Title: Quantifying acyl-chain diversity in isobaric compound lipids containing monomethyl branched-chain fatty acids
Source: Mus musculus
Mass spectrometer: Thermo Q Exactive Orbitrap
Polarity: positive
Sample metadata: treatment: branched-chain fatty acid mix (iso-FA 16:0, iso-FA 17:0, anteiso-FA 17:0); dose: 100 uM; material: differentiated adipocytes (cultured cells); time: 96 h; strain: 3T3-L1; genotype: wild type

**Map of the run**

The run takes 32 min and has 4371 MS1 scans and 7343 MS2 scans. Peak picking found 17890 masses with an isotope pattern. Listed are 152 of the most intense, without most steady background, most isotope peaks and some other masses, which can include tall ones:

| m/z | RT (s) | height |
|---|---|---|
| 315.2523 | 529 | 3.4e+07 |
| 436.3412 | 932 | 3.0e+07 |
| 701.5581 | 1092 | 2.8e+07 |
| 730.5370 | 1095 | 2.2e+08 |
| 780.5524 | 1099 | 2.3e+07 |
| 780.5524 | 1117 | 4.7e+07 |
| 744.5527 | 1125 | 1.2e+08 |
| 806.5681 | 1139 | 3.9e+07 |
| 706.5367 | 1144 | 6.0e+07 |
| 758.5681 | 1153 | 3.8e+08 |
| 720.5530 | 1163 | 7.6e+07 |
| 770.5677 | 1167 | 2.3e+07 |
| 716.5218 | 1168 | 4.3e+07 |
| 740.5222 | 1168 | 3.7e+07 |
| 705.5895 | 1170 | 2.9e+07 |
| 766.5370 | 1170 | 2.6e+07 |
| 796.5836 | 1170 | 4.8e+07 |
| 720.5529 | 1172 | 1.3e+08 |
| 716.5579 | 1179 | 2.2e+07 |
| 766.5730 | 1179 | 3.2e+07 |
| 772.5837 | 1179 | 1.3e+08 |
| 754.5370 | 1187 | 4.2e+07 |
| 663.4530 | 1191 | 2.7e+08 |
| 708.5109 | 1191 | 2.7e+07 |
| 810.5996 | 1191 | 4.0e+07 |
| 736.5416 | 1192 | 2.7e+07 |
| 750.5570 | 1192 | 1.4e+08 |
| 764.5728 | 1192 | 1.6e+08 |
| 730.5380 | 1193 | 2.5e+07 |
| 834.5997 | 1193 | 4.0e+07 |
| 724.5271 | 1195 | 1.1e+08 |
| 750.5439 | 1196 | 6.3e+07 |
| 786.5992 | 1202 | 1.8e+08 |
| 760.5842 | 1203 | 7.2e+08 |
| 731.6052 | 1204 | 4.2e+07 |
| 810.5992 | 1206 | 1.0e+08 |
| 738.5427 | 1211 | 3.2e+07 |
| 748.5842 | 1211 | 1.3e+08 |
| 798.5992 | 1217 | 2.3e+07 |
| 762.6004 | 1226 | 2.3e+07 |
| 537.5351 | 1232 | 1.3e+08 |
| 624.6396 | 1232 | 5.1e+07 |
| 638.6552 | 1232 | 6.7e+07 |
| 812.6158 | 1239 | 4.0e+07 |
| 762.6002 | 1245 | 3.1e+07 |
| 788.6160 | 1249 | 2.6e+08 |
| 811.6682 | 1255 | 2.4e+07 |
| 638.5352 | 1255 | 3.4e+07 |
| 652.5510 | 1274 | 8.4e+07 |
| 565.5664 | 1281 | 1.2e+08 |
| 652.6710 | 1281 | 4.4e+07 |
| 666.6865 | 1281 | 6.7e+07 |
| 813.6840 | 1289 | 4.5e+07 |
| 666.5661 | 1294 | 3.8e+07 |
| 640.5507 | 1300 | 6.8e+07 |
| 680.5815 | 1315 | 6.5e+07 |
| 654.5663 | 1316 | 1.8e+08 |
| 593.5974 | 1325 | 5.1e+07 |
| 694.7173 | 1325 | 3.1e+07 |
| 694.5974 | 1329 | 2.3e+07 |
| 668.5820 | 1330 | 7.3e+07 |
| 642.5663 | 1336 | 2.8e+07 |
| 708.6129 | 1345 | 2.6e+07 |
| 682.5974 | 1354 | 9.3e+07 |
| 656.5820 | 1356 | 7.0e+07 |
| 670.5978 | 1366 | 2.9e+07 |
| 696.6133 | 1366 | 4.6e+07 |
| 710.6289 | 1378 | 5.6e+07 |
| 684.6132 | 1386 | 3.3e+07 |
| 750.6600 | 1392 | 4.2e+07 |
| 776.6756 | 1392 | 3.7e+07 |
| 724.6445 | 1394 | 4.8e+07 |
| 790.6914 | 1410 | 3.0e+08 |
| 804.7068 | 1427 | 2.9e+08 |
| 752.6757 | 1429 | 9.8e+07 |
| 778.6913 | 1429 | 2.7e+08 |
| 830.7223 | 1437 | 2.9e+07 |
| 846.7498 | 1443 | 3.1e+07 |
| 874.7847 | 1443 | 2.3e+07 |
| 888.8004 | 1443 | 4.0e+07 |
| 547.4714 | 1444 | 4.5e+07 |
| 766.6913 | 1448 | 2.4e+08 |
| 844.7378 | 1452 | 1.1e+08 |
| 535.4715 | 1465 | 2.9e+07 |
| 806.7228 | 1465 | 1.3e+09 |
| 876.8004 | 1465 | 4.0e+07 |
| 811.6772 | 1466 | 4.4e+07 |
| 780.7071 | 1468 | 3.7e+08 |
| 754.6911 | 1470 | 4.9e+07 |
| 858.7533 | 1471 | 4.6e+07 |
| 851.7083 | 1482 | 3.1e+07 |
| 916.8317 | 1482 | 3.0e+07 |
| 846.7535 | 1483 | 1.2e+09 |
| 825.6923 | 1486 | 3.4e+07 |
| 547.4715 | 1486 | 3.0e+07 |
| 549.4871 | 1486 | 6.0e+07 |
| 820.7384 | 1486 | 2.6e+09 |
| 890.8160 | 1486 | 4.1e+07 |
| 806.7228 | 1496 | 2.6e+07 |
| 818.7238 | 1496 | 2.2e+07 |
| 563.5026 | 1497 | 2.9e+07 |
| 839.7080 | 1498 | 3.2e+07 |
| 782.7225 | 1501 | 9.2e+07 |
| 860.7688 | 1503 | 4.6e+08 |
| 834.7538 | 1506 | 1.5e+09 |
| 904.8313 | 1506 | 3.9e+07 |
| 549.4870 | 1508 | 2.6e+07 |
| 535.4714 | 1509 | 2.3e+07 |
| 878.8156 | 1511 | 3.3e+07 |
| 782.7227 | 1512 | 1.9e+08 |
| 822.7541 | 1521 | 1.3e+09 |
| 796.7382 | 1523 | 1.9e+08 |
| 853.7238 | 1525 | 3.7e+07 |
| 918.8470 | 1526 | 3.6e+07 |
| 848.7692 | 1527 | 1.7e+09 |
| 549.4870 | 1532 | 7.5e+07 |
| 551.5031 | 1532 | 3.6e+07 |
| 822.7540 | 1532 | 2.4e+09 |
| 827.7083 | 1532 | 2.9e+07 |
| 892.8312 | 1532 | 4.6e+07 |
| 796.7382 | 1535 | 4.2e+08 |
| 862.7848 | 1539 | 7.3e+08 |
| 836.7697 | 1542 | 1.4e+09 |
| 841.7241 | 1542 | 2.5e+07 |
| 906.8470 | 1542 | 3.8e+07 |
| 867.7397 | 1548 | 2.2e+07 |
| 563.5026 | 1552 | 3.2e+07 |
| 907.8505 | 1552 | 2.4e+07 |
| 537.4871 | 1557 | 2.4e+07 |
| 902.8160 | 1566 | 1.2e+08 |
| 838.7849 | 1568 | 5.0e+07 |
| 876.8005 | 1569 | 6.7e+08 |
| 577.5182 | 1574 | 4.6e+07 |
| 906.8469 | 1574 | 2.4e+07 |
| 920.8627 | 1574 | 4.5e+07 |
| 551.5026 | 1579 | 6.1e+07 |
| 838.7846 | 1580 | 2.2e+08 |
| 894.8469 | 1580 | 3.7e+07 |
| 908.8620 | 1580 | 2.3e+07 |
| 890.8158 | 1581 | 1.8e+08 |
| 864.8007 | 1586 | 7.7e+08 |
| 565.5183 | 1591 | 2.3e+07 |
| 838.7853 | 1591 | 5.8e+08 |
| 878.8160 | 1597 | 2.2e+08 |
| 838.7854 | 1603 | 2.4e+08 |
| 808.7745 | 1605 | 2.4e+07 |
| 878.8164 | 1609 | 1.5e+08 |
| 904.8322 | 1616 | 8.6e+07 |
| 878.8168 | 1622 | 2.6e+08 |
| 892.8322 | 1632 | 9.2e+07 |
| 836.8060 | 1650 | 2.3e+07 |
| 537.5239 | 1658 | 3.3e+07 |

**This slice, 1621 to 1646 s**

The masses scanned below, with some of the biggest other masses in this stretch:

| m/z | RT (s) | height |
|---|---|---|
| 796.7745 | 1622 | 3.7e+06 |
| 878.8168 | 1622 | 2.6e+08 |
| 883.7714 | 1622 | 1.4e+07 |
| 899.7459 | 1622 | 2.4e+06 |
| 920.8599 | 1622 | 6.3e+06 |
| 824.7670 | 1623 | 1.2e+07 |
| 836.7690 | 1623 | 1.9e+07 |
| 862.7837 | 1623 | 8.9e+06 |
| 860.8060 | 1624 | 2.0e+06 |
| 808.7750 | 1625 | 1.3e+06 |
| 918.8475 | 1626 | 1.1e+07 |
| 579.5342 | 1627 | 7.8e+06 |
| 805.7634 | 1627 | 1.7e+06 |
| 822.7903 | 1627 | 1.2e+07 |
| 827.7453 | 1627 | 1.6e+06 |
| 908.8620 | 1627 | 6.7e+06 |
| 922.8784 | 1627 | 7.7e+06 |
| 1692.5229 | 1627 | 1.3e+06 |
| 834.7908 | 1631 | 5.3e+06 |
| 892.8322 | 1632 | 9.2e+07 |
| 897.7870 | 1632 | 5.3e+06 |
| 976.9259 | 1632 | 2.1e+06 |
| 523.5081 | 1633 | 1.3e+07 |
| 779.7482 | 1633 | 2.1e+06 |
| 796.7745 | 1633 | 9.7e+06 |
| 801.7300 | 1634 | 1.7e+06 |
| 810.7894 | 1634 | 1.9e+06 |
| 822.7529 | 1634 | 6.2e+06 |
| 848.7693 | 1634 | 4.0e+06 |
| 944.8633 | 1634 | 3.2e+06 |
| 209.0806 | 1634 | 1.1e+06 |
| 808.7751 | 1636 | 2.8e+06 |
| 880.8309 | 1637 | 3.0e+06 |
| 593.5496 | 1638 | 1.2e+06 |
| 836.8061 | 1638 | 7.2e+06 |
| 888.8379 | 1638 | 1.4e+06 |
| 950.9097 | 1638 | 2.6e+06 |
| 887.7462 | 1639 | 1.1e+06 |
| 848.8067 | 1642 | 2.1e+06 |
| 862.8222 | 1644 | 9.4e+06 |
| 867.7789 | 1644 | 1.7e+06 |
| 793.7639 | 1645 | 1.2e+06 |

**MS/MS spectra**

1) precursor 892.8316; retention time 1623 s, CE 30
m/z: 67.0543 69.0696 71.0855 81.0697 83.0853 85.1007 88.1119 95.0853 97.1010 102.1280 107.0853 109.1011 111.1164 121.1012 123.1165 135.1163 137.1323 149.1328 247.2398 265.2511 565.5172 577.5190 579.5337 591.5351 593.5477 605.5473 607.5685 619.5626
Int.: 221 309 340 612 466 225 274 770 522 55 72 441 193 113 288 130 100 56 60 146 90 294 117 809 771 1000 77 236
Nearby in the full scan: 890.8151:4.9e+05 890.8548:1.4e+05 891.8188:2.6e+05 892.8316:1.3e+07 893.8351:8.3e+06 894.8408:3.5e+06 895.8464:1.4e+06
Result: Ion formula C56H110NO6+; adduct and structure open. Class: Glycerolipids.
Peaks:
67.0543 C5H7+
69.0696 C5H9+
71.0855 C5H11+
81.0697 C6H9+
83.0853 C6H11+
85.1007 C6H13+
95.0853 C7H11+
97.1010 C7H13+
107.0853 C8H11+
109.1011 C8H13+
111.1164 C8H15+
121.1012 C9H13+
123.1165 C9H15+
135.1163 C10H15+
137.1323 C10H17+
149.1328 C11H17+
265.2511 C18H33O+
565.5172 C36H69O4+
577.5190 C37H69O4+
579.5337 C37H71O4+
591.5351 C38H71O4+
593.5477 C38H73O4+
605.5473 C39H73O4+
619.5626 C40H75O4+

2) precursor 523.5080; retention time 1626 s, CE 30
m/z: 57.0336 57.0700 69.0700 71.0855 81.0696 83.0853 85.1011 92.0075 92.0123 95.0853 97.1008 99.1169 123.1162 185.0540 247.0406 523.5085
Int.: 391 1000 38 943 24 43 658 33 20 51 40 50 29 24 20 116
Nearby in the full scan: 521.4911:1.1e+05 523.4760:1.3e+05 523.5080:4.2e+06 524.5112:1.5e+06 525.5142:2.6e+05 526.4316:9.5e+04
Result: Ion formula probably C34H67O3+.
Peaks:
57.0336 C3H5O+
57.0700 C4H9+
71.0855 C5H11+
83.0853 C6H11+
85.1011 C6H13+
95.0853 C7H11+
97.1008 C7H13+
99.1169 C7H15+
523.5085 precursor

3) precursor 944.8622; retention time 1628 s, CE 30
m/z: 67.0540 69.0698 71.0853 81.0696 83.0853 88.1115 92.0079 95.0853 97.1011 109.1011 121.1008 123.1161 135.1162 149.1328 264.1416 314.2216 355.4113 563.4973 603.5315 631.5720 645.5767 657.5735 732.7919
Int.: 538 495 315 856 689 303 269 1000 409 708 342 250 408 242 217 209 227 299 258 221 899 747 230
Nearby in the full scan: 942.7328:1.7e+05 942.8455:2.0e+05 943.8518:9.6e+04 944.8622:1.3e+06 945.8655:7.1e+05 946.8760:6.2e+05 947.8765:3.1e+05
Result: Ion formula C60H114NO6+; adduct and structure open. Class: Glycerolipids.
Peaks:
67.0540 C5H7+
69.0698 C5H9+
71.0853 C5H11+
81.0696 C6H9+
83.0853 C6H11+
95.0853 C7H11+
97.1011 C7H13+
109.1011 C8H13+
121.1008 C9H13+
123.1161 C9H15+
135.1162 C10H15+
149.1328 C11H17+
603.5315 C39H71O4+
732.7919 C50H102NO+

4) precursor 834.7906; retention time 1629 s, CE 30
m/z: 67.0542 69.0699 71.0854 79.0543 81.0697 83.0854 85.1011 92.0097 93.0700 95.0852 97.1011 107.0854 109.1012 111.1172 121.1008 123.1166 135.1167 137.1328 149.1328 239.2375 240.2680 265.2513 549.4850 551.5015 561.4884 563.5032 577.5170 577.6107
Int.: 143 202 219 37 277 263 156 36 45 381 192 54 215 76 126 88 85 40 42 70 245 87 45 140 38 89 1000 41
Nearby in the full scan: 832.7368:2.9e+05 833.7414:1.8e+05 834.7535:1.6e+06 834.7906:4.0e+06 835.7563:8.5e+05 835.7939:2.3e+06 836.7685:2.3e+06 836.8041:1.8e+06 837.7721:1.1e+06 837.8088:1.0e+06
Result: Ion formula C53H104NO5+; adduct and structure open. Class: Glycerolipids.
Peaks:
67.0542 C5H7+
69.0699 C5H9+
71.0854 C5H11+
81.0697 C6H9+
83.0854 C6H11+
85.1011 C6H13+
93.0700 C7H9+
95.0852 C7H11+
97.1011 C7H13+
107.0854 C8H11+
109.1012 C8H13+
111.1172 C8H15+
121.1008 C9H13+
123.1166 C9H15+
135.1167 C10H15+
149.1328 C11H17+
240.2680 C16H34N+
265.2513 C18H33O+
549.4850 C35H65O4+
551.5015 C35H67O4+
563.5032 C36H67O4+
577.5170 C37H69O4+

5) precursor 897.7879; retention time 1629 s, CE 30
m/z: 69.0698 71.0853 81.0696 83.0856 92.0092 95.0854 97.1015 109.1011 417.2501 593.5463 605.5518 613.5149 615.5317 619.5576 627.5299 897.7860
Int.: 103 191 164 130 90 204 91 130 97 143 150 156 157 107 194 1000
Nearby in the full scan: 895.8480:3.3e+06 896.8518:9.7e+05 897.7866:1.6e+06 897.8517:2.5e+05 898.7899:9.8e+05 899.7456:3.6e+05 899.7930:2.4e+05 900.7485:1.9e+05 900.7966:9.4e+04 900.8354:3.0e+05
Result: Ion formula probably C56H106NaO6+.
Peaks:
69.0698 C5H9+
71.0853 C5H11+
81.0696 C6H9+
83.0856 C6H11+
95.0854 C7H11+
97.1015 C7H13+
109.1011 C8H13+
593.5463 C36H74NaO4+
613.5149 C38H70NaO4+
627.5299 C39H72NaO4+
897.7860 precursor

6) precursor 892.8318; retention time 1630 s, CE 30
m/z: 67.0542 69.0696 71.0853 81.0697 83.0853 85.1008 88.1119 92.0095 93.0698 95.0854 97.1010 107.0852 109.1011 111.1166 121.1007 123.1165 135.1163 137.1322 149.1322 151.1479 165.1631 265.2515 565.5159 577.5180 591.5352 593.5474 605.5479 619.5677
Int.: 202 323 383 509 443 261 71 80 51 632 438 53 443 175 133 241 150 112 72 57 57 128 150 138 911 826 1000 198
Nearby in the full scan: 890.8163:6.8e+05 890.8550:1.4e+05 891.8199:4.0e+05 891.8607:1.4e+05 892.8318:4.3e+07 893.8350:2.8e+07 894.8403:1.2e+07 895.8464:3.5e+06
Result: triacylglycerol; TG 53:1; C56H106O6; [M+NH4]+.
Peaks:
67.0542 C5H7+
69.0696 C5H9+
71.0853 C5H11+
81.0697 C6H9+
83.0853 C6H11+
85.1008 C6H13+
88.1119 C5H14N+
93.0698 C7H9+
95.0854 C7H11+
97.1010 C7H13+
107.0852 C8H11+
109.1011 C8H13+
111.1166 C8H15+
121.1007 C9H13+
123.1165 C9H15+
135.1163 C10H15+
137.1322 C10H17+
149.1322 C11H17+
151.1479 C11H19+
165.1631 C12H21+
265.2515 C18H33O+
565.5159 C36H69O4+
577.5180 C37H69O4+
591.5352 C38H71O4+
593.5474 C38H73O4+
605.5479 C39H73O4+

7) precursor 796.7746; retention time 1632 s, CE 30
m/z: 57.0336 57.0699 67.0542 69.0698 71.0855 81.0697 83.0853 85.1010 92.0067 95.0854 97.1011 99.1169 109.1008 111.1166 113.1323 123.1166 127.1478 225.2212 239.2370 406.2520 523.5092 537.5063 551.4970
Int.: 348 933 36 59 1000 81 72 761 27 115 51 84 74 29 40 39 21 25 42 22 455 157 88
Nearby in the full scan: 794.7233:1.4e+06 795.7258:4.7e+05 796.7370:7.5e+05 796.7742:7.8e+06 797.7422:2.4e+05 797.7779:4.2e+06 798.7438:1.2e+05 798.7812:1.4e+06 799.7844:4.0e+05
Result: C50H102NO5+; most likely C50H98O5 as [M+NH4]+. No structure assigned. Class: Glycerolipids.
Peaks:
57.0336 C3H5O+
57.0699 C4H9+
69.0698 C5H9+
71.0855 C5H11+
81.0697 C6H9+
83.0853 C6H11+
85.1010 C6H13+
95.0854 C7H11+
97.1011 C7H13+
99.1169 C7H15+
109.1008 C8H13+
239.2370 C16H31O+

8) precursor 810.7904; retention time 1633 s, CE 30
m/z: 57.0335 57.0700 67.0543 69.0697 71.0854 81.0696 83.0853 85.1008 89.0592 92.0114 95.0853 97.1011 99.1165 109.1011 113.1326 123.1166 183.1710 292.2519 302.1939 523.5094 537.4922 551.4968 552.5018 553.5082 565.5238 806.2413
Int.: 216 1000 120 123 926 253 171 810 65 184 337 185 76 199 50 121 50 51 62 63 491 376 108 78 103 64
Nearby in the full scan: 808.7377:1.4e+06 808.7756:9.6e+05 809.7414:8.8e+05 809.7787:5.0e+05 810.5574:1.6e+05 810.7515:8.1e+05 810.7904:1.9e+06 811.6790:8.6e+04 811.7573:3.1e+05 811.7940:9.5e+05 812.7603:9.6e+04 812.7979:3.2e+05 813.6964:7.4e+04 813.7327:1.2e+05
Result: Ion formula probably C51H104NO5+.
Peaks:
57.0335 C3H5O+
57.0700 C4H9+
67.0543 C5H7+
69.0697 C5H9+
71.0854 C5H11+
81.0696 C6H9+
83.0853 C6H11+
85.1008 C6H13+
95.0853 C7H11+
97.1011 C7H13+
99.1165 C7H15+
109.1011 C8H13+
113.1326 C8H17+
123.1166 C9H15+

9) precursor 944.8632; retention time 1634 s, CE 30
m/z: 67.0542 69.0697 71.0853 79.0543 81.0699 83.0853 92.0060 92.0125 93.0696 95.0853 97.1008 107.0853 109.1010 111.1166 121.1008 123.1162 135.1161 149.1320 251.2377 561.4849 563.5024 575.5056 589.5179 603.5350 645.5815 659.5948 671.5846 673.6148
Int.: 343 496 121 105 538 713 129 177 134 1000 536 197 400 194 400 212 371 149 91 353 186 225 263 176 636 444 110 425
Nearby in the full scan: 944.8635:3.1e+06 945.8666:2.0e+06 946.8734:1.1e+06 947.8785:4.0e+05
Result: Level 3: TG 57:3 | C60H110O6 | [M+NH4]+.
Peaks:
67.0542 C5H7+
69.0697 C5H9+
71.0853 C5H11+
79.0543 C6H7+
81.0699 C6H9+
83.0853 C6H11+
93.0696 C7H9+
95.0853 C7H11+
97.1008 C7H13+
107.0853 C8H11+
109.1010 C8H13+
111.1166 C8H15+
121.1008 C9H13+
123.1162 C9H15+
135.1161 C10H15+
149.1320 C11H17+
561.4849 C36H65O4+
563.5024 C36H67O4+
589.5179 C38H69O4+
603.5350 C39H71O4+
645.5815 C42H77O4+
659.5948 C43H79O4+
671.5846 C43H77NO4+•

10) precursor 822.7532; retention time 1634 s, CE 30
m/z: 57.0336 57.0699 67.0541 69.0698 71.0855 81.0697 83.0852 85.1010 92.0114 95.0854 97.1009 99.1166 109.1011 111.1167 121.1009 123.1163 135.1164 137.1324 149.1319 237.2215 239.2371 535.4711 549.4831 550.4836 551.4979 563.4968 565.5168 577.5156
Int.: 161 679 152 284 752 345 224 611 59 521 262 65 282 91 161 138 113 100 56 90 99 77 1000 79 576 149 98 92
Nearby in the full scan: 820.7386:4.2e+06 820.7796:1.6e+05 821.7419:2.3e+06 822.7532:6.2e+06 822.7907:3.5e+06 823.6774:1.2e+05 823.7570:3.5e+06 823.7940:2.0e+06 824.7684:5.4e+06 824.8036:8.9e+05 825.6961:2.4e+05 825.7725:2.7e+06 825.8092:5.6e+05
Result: [M+NH4]+ of TG 48:1, C51H96O6 (rule-based lipid annotation). Only the total of carbons and double bonds is known.
Peaks:
57.0336 C3H5O+
57.0699 C4H9+
67.0541 C5H7+
69.0698 C5H9+
71.0855 C5H11+
81.0697 C6H9+
83.0852 C6H11+
85.1010 C6H13+
95.0854 C7H11+
97.1009 C7H13+
99.1166 C7H15+
109.1011 C8H13+
111.1167 C8H15+
121.1009 C9H13+
123.1163 C9H15+
135.1164 C10H15+
137.1324 C10H17+
149.1319 C11H17+
237.2215 C16H29O+
239.2371 C16H31O+
535.4711 C34H63O4+
565.5168 C36H69O4+
577.5156 C37H69O4+

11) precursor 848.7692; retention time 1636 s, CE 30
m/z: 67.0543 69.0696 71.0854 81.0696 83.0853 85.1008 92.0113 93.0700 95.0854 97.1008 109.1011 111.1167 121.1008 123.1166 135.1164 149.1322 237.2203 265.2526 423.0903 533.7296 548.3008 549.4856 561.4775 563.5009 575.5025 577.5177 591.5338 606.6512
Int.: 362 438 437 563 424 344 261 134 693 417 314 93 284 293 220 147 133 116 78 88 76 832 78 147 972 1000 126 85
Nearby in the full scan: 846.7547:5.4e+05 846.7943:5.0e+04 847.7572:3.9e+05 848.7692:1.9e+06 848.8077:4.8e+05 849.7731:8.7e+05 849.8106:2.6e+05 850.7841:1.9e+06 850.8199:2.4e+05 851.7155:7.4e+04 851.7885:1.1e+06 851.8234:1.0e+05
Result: [M+NH4]+ of TG 50:2, C53H98O6 (rule-based lipid annotation).
Peaks:
67.0543 C5H7+
69.0696 C5H9+
71.0854 C5H11+
81.0696 C6H9+
83.0853 C6H11+
85.1008 C6H13+
93.0700 C7H9+
95.0854 C7H11+
97.1008 C7H13+
109.1011 C8H13+
111.1167 C8H15+
121.1008 C9H13+
123.1166 C9H15+
135.1164 C10H15+
149.1322 C11H17+
237.2203 C16H29O+
265.2526 C18H33O+
549.4856 C35H65O4+
563.5009 C36H67O4+
575.5025 C37H67O4+
577.5177 C37H69O4+
591.5338 C38H71O4+
606.6512 C41H84NO+

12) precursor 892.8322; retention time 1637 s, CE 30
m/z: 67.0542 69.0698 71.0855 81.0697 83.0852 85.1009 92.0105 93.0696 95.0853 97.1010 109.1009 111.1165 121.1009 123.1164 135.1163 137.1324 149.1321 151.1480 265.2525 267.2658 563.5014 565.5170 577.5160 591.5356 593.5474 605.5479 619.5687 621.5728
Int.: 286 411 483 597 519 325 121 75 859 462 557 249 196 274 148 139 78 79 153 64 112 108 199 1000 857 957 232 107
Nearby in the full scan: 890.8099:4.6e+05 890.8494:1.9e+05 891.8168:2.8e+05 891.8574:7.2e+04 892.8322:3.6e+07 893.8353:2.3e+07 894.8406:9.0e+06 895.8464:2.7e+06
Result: Level 3: TG 53:1 | C56H106O6 | [M+NH4]+. Sum composition; the individual chains are not resolved.
Peaks:
67.0542 C5H7+
69.0698 C5H9+
71.0855 C5H11+
81.0697 C6H9+
83.0852 C6H11+
85.1009 C6H13+
93.0696 C7H9+
95.0853 C7H11+
97.1010 C7H13+
109.1009 C8H13+
111.1165 C8H15+
121.1009 C9H13+
123.1164 C9H15+
135.1163 C10H15+
137.1324 C10H17+
149.1321 C11H17+
151.1480 C11H19+
265.2525 C18H33O+
563.5014 C36H67O4+
565.5170 C36H69O4+
577.5160 C37H69O4+
593.5474 C38H73O4+
605.5479 C39H73O4+

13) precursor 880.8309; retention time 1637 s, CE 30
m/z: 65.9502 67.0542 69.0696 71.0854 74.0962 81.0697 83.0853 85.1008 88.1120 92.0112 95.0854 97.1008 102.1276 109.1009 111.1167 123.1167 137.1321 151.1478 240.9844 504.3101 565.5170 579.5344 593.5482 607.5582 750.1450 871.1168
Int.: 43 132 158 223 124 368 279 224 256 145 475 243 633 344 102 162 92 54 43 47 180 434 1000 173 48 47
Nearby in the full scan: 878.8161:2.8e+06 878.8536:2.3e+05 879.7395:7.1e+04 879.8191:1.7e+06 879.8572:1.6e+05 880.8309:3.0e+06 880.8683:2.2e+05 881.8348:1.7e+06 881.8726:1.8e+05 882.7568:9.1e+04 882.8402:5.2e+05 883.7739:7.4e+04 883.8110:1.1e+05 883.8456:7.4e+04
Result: Ion formula C55H110NO6+; adduct and structure open. Class: Glycerolipids.
Peaks:
67.0542 C5H7+
69.0696 C5H9+
71.0854 C5H11+
81.0697 C6H9+
83.0853 C6H11+
85.1008 C6H13+
95.0854 C7H11+
97.1008 C7H13+
109.1009 C8H13+
111.1167 C8H15+
123.1167 C9H15+
137.1321 C10H17+
151.1478 C11H19+
565.5170 C36H69O4+
579.5344 C37H71O4+
593.5482 C38H73O4+

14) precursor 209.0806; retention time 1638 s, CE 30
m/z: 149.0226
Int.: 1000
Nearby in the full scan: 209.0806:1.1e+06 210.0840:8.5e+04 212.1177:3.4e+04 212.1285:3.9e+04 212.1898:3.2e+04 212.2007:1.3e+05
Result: C11H13O4+; most likely C11H12O4 as [M+H]+. No structure assigned. Class: Benzene and substituted derivatives.
Candidates for C11H12O4 [M+H]+, with the chance of each:
2-propoxycarbonylbenzoic acid, CCCOC(=O)c1ccccc1C(=O)O: 0.27
something else: 0.73
Peaks:
149.0226 C8H5O3+ (C3H8O lost)

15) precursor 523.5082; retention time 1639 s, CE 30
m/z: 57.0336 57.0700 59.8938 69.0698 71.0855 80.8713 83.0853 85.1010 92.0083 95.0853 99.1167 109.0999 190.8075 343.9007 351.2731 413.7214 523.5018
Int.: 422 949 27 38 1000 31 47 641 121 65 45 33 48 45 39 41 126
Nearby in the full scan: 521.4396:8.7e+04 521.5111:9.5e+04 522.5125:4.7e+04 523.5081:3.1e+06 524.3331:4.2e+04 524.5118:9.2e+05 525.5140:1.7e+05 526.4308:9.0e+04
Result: Ion formula probably C34H67O3+.
Peaks:
57.0336 C3H5O+
57.0700 C4H9+
71.0855 C5H11+
83.0853 C6H11+
85.1010 C6H13+
95.0853 C7H11+
99.1167 C7H15+
523.5018 precursor

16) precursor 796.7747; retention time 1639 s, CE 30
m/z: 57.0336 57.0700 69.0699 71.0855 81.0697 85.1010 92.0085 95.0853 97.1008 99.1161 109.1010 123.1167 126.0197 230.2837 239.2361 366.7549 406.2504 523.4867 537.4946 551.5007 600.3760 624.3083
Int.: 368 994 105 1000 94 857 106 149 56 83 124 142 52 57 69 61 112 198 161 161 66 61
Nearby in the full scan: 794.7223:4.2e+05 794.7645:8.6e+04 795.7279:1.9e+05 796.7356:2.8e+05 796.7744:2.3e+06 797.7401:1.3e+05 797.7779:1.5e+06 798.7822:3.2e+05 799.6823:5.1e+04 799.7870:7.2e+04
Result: C50H102NO5+; most likely C50H98O5 as [M+NH4]+. No structure assigned. Class: Glycerolipids.
Peaks:
57.0336 C3H5O+
57.0700 C4H9+
69.0699 C5H9+
71.0855 C5H11+
81.0697 C6H9+
85.1010 C6H13+
95.0853 C7H11+
97.1008 C7H13+
99.1161 C7H15+
109.1010 C8H13+
123.1167 C9H15+
239.2361 C16H31O+

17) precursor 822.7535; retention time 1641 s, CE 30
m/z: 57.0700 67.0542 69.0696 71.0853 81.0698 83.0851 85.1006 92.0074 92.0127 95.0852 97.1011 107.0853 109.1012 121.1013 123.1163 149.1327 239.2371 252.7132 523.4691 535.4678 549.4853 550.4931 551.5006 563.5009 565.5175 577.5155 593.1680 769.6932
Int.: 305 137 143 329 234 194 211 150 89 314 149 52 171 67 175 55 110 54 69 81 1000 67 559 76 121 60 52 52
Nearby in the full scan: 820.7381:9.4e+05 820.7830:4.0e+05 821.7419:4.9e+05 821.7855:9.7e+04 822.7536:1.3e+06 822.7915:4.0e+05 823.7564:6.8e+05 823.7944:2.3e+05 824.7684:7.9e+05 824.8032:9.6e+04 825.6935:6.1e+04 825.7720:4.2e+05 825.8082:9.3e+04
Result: Level 3: TG 48:1 | C51H96O6 | [M+NH4]+.
Peaks:
57.0700 C4H9+
67.0542 C5H7+
69.0696 C5H9+
71.0853 C5H11+
81.0698 C6H9+
83.0851 C6H11+
85.1006 C6H13+
95.0852 C7H11+
97.1011 C7H13+
107.0853 C8H11+
109.1012 C8H13+
121.1013 C9H13+
123.1163 C9H15+
149.1327 C11H17+
239.2371 C16H31O+
523.4691 C33H63O4+
549.4853 C35H65O4+
551.5006 C35H67O4+
563.5009 C36H67O4+
565.5175 C36H69O4+
577.5155 C37H69O4+

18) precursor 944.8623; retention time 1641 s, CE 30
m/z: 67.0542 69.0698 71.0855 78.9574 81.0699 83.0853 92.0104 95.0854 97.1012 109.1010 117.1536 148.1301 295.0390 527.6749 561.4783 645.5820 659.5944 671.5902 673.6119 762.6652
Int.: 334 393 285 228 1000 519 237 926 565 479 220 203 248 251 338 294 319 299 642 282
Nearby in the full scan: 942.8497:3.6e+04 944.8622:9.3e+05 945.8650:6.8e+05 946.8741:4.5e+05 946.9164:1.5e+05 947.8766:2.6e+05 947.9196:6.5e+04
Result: Ion formula probably C60H114NO6+.
Peaks:
67.0542 C5H7+
69.0698 C5H9+
71.0855 C5H11+
81.0699 C6H9+
83.0853 C6H11+
95.0854 C7H11+
97.1012 C7H13+
109.1010 C8H13+
645.5820 C42H77O4+
659.5944 C43H79O4+
673.6119 C44H81O4+

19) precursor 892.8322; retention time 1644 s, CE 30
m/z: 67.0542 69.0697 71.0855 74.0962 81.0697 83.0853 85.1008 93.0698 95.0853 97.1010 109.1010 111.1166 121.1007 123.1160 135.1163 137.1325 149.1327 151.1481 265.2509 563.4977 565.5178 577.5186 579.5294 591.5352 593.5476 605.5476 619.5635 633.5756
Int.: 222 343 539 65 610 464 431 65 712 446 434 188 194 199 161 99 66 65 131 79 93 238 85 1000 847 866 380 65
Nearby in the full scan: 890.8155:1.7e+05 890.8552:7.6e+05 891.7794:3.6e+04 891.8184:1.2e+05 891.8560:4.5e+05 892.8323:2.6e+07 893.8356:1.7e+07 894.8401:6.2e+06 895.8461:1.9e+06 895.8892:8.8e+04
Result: triacylglycerol; TG 53:1; C56H106O6; [M+NH4]+.
Peaks:
67.0542 C5H7+
69.0697 C5H9+
71.0855 C5H11+
74.0962 C4H12N+
81.0697 C6H9+
83.0853 C6H11+
85.1008 C6H13+
93.0698 C7H9+
95.0853 C7H11+
97.1010 C7H13+
109.1010 C8H13+
111.1166 C8H15+
121.1007 C9H13+
123.1160 C9H15+
135.1163 C10H15+
137.1325 C10H17+
149.1327 C11H17+
151.1481 C11H19+
565.5178 C36H69O4+
577.5186 C37H69O4+
591.5352 C38H71O4+
593.5476 C38H73O4+
605.5476 C39H73O4+
619.5635 C40H75O4+

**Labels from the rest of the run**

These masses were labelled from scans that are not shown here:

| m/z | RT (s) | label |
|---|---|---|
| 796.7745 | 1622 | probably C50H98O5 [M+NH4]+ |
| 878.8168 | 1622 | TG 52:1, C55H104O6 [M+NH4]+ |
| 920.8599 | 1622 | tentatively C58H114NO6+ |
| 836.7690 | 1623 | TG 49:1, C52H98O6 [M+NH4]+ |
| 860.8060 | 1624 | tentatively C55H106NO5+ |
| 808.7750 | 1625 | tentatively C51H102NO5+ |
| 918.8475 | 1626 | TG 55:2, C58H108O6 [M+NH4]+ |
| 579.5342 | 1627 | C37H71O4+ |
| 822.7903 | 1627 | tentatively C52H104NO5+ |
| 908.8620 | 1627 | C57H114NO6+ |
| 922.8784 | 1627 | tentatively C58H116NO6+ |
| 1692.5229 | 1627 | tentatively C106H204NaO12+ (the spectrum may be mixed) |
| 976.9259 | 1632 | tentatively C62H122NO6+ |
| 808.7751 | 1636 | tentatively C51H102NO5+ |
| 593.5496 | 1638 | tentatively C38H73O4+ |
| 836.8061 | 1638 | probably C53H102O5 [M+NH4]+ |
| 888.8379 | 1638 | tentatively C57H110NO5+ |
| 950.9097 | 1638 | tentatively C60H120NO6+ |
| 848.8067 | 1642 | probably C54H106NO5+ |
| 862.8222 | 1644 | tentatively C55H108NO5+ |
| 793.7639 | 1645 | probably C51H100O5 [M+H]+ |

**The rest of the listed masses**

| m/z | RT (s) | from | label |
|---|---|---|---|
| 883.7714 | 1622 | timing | probably [M+Na]+ of the molecule that gives 878.8168 (TG 52:1) |
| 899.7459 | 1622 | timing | probably [M+K]+ of the molecule that gives 878.8168 (TG 52:1) |
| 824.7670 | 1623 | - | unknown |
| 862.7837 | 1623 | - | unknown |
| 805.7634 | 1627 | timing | probably [M+H]+ of the molecule that gives 822.7903 (tentatively C52H100O5) |
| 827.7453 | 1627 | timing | probably [M+Na]+ of the molecule that gives 822.7903 (tentatively C52H100O5) |
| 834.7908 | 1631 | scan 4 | C53H104NO5+ |
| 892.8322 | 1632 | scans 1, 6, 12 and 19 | TG 53:1, C56H106O6 [M+NH4]+ |
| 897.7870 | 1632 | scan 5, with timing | probably [M+Na]+ of the molecule that gives 892.8322 (TG 53:1) |
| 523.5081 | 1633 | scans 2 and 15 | tentatively C34H67O3+ |
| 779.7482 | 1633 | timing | probably [M+H]+ of the molecule that gives 796.7745 (C50H98O5) |
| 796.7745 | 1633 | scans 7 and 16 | probably C50H98O5 [M+NH4]+ |
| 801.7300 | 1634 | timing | probably [M+Na]+ of the molecule that gives 796.7745 (C50H98O5) |
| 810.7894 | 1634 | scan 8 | tentatively C51H104NO5+ |
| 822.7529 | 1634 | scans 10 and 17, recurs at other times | TG 48:1, C51H96O6 [M+NH4]+ (perhaps background, or a peak's tail) |
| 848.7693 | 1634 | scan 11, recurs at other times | TG 50:2, C53H98O6 [M+NH4]+ (perhaps background, or a peak's tail) |
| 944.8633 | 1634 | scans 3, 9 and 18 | TG 57:3, C60H110O6 [M+NH4]+ |
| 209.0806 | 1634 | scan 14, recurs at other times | probably C11H12O4 [M+H]+ (perhaps background, or a peak's tail) |
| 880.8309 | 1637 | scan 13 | C55H110NO6+ |
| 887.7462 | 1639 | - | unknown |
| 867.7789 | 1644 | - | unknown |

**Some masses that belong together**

- At 1622 s, 3 masses probably come from one molecule, TG 52:1 (C55H104O6): 878.8168 [M+NH4]+, 883.7714 [M+Na]+ and 899.7459 [M+K]+.
- At 1627 s, 3 masses probably come from one molecule, C52H100O5: 822.7903 [M+NH4]+, 805.7634 [M+H]+ and 827.7453 [M+Na]+.
- At 1632 s, 2 masses probably come from one molecule, TG 53:1 (C56H106O6): 892.8322 [M+NH4]+ and 897.7870 [M+Na]+.
- At 1633 s, 3 masses probably come from one molecule, C50H98O5: 796.7745 [M+NH4]+, 779.7482 [M+H]+ and 801.7300 [M+Na]+.